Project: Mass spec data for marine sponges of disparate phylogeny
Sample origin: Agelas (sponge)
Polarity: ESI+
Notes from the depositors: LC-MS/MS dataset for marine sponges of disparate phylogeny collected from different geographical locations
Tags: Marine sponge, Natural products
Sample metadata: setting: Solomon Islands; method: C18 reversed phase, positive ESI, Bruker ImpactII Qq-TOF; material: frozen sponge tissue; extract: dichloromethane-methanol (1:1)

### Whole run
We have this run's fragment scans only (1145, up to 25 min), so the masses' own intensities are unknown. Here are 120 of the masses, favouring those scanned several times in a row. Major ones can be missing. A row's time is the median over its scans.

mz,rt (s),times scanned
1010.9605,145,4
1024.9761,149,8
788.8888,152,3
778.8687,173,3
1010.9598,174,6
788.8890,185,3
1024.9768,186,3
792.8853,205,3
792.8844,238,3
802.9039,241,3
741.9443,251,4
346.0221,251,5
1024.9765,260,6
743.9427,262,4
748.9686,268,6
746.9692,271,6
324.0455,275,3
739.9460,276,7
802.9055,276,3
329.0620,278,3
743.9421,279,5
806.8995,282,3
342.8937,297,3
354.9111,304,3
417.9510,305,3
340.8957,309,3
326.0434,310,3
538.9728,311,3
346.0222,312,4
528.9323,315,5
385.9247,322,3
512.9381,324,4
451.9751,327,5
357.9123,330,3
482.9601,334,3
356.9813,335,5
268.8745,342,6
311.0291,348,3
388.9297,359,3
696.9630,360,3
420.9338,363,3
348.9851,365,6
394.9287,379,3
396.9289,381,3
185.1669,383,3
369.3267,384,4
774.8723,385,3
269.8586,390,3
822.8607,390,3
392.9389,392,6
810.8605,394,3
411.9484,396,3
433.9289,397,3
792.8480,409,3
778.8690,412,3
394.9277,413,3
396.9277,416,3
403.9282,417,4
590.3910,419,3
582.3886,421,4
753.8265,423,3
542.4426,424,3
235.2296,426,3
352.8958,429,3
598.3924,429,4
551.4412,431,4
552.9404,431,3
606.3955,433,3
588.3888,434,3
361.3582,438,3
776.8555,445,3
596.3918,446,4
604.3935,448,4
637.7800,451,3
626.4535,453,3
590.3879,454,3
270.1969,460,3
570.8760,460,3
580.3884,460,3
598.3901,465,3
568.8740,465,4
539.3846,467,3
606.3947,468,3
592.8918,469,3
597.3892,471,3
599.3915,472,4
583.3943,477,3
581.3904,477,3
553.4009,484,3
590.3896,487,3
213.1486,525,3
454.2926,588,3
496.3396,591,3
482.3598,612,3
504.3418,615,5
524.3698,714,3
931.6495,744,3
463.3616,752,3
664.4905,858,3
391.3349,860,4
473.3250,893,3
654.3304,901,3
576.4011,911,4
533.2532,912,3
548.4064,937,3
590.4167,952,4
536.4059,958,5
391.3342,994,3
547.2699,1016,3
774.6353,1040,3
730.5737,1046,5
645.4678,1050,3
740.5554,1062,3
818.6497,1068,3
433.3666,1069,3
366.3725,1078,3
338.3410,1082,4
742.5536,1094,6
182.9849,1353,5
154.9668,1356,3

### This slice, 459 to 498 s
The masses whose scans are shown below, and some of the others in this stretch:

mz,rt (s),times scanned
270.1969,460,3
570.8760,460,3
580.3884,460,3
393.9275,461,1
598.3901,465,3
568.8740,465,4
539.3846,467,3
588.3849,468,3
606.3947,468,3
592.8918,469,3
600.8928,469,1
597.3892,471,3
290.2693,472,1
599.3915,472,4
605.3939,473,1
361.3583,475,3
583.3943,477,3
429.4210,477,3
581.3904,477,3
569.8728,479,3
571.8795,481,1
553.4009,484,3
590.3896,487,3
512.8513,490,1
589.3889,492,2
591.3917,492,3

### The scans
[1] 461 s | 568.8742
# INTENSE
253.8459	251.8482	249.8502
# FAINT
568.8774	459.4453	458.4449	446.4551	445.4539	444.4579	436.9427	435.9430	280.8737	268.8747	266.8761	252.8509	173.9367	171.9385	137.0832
Likely inorganic or metal-containing ion. Estimated probability 0.80.

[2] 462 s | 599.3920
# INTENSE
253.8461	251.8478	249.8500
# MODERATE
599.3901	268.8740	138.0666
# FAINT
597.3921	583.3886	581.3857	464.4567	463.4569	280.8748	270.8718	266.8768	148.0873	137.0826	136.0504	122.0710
Composition C36H55O7+; not identified further. This scan alone may not settle the call. Some main peaks are unassigned, so the spectrum may be mixed.

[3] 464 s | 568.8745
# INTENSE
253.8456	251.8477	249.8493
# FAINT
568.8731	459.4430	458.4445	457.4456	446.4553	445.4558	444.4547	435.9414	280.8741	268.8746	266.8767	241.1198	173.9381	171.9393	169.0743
Likely inorganic or metal-containing ion. Estimated probability 0.80.

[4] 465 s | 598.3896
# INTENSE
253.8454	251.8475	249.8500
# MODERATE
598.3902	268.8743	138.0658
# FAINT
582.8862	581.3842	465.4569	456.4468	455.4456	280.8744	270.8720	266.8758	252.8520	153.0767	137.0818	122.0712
Fragments with one fitting formula: 138.0658 C6H8N3O+, 137.0818 C6H9N4+.

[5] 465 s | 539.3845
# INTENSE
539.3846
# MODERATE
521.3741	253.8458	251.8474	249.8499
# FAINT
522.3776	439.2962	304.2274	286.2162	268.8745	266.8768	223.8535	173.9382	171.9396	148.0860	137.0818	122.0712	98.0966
Best ion formula, uncertain: C33H51N2O4+. This scan alone may not settle the call.

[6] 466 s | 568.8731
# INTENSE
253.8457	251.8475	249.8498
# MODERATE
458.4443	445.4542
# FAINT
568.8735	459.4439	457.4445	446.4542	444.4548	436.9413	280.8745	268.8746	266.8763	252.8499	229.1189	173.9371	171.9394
Likely inorganic or metal-containing ion. Estimated probability 0.80.

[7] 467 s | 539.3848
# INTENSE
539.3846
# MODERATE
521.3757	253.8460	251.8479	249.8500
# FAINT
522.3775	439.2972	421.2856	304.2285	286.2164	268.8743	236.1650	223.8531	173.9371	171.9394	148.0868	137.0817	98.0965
Best ion formula, uncertain: C33H51N2O4+. This scan alone may not settle the call.

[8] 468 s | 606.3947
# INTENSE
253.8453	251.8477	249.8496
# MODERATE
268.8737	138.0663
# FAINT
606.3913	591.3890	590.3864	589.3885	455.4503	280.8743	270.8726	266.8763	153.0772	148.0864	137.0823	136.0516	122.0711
Fragments with one fitting formula: 148.0864 C8H10N3+, 122.0711 C6H8N3+.

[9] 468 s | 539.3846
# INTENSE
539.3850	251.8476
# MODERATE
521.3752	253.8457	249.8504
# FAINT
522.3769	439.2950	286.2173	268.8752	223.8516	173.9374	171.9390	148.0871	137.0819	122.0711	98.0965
Best ion formula, uncertain: C33H51N2O4+. This scan alone may not settle the call.

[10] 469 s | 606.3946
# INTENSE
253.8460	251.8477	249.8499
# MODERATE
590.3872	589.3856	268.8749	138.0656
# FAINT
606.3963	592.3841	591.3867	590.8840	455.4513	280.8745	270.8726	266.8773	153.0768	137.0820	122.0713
Fragments with one fitting formula: 153.0768 C6H9N4O+, 138.0656 C6H8N3O+, 137.0820 C6H9N4+.

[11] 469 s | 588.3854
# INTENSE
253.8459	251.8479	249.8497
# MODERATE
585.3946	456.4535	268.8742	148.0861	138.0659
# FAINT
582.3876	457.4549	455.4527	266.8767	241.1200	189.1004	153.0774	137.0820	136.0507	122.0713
Fragments with one fitting formula: 148.0861 C8H10N3+, 138.0659 C6H8N3O+, 137.0820 C6H9N4+.

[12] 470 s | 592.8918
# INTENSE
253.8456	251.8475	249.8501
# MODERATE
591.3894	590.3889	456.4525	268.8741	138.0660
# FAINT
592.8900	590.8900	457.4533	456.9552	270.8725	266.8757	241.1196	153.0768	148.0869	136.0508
Fragments with one fitting formula: 153.0768 C6H9N4O+, 138.0660 C6H8N3O+.

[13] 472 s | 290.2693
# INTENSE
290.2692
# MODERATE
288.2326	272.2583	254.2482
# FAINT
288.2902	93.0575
Best ion formula, uncertain: C16H36NO3+. This scan alone may not settle the call.

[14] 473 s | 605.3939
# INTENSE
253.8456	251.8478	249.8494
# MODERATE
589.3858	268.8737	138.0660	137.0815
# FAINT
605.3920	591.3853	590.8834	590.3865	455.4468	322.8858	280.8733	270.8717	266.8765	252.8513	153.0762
Fragments with one fitting formula: 138.0660 C6H8N3O+.

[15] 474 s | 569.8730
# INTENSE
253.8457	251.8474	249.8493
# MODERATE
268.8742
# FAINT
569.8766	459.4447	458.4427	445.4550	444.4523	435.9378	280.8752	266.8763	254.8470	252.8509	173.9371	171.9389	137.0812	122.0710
Likely inorganic or metal-containing ion. Estimated probability 0.80.

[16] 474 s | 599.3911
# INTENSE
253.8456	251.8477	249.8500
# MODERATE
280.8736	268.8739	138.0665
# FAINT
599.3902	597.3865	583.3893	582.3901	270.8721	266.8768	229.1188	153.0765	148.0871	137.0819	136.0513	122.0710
Fragments with one fitting formula: 137.0819 C6H9N4+, 122.0710 C6H8N3+.

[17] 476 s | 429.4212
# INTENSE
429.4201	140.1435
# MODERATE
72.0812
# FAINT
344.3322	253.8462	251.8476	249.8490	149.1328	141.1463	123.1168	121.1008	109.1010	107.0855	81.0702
Tentatively CC(C)=CCNCCCCN(CC=C(C)C)CC1C(C)=CCC2C(C)(C)CCCC12C or a related isomer (C29H52N2, [M+H]+). Estimated probability 0.52.
Peak formulas, by exact mass: 429.4201 C29H53N2+ precursor; 344.3322 C24H42N+; 149.1328 C11H17+; 140.1435 C9H18N+; 123.1168 C9H15+; 121.1008 C9H13+; 109.1010 C8H13+; 107.0855 C8H11+; 81.0702 C6H9+; 72.0812 C4H10N+
Possible structures for C29H52N2 [M+H]+ (probability): CC(C)=CCNCCCCN(CC=C(C)C)CC1C(C)=CCC2C(C)(C)CCCC12C 44%; none of these 56%

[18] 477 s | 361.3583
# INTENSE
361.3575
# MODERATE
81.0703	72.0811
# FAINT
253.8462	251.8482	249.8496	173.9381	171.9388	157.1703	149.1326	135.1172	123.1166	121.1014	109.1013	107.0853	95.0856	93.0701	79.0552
C24H45N2+; most likely C24H44N2 as [M+H]+. No structure assigned. Estimated probability 0.88.
Peak formulas, by exact mass: 361.3575 C24H45N2+ precursor; 157.1703 C9H21N2+; 149.1326 C11H17+; 135.1172 C10H15+; 123.1166 C9H15+; 121.1014 C9H13+; 109.1013 C8H13+; 107.0853 C8H11+; 95.0856 C7H11+; 93.0701 C7H9+; 81.0703 C6H9+; 72.0811 C4H10N+

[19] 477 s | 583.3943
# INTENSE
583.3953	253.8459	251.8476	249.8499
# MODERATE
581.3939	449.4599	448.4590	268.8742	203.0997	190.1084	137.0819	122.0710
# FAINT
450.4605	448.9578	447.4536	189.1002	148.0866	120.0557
Fragments with one fitting formula: 148.0866 C8H10N3+, 137.0819 C6H9N4+, 122.0710 C6H8N3+.

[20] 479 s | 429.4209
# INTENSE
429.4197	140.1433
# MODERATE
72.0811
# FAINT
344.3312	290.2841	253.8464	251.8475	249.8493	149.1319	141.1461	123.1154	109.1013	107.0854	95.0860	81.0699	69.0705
Tentatively CC(C)=CCNCCCCN(CC=C(C)C)CC1C(C)=CCC2C(C)(C)CCCC12C or a related isomer (C29H52N2, [M+H]+). Estimated probability 0.53.
Peak formulas, by exact mass: 429.4197 C29H53N2+ precursor; 344.3312 C24H42N+; 290.2841 C20H36N+; 149.1319 C11H17+; 140.1433 C9H18N+; 109.1013 C8H13+; 107.0854 C8H11+; 95.0860 C7H11+; 81.0699 C6H9+; 72.0811 C4H10N+; 69.0705 C5H9+
Possible structures for C29H52N2 [M+H]+ (probability): CC(C)=CCNCCCCN(CC=C(C)C)CC1C(C)=CCC2C(C)(C)CCCC12C 45%; none of these 55%

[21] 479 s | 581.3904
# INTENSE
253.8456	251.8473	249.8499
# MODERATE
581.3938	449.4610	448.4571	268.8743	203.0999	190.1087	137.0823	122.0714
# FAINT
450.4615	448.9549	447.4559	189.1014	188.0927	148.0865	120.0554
Fragments with one fitting formula: 148.0865 C8H10N3+, 120.0554 C6H6N3+.

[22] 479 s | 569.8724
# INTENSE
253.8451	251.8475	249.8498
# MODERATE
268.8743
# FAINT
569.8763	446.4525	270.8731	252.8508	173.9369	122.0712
Likely inorganic or metal-containing ion. Estimated probability 0.80.

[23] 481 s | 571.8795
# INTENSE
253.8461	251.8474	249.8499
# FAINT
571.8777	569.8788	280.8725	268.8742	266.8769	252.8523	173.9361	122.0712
Likely inorganic or metal-containing ion. Estimated probability 0.65.

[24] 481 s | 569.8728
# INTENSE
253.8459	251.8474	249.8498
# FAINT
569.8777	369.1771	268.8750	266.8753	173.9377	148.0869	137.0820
Likely inorganic or metal-containing ion. Estimated probability 0.80.

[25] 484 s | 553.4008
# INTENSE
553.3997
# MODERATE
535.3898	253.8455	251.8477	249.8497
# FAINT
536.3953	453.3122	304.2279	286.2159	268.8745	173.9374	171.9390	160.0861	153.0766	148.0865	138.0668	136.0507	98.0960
Precursor loses H2O to 535.3898. Fragments with one fitting formula: 160.0861 C9H10N3+, 148.0865 C8H10N3+, 98.0960 C6H12N+.

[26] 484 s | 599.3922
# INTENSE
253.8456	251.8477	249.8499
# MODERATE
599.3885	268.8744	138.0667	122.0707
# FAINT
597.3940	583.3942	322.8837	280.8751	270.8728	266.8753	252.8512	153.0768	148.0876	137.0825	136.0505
Best ion formula, uncertain: C36H55O7+. This scan alone may not settle the call. Some main peaks are unassigned, so the spectrum may be mixed.

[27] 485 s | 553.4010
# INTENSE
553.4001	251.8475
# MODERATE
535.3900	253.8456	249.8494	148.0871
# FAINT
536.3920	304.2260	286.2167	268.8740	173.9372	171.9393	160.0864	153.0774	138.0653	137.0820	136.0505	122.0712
Best ion formula, uncertain: C34H53N2O4+. This scan alone may not settle the call.

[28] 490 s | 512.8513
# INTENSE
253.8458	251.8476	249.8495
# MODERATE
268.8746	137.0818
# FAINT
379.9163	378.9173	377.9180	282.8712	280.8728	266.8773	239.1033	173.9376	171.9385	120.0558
Likely inorganic or metal-containing ion. Estimated probability 0.65.

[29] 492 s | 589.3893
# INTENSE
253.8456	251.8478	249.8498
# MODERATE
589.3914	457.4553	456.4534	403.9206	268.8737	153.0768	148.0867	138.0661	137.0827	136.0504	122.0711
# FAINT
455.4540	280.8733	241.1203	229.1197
Fragments with one fitting formula: 153.0768 C6H9N4O+, 122.0711 C6H8N3+.

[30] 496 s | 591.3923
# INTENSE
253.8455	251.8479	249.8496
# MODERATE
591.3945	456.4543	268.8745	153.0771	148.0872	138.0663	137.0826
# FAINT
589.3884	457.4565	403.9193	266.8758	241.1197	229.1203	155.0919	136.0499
Fragments with one fitting formula: 155.0919 C6H11N4O+.

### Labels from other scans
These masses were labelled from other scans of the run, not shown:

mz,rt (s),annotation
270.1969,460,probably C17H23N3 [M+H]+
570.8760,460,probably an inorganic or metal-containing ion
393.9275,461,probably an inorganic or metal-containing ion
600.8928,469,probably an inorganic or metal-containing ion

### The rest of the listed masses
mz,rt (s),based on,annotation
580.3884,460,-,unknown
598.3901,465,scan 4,unknown
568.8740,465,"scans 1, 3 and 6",probably an inorganic or metal-containing ion
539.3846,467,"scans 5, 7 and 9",tentatively C33H51N2O4+
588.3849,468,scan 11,unknown
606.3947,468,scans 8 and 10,unknown
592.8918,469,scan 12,unknown
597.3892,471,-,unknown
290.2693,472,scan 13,tentatively C16H36NO3+
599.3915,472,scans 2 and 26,probably C36H55O7+ (the spectrum may be mixed)
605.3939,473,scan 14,unknown
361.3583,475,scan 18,probably C24H44N2 [M+H]+
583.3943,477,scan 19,unknown
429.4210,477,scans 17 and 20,"tentatively CC(C)=CCNCCCCN(CC=C(C)C)CC1C(C)=CCC2C(C)(C)CCCC12C or an isomer, C29H52N2 [M+H]+"
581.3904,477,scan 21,unknown
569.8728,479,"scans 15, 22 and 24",probably an inorganic or metal-containing ion
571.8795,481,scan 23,probably an inorganic or metal-containing ion
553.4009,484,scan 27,tentatively C34H53N2O4+
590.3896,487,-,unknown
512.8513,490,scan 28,probably an inorganic or metal-containing ion
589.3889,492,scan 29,unknown
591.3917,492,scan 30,unknown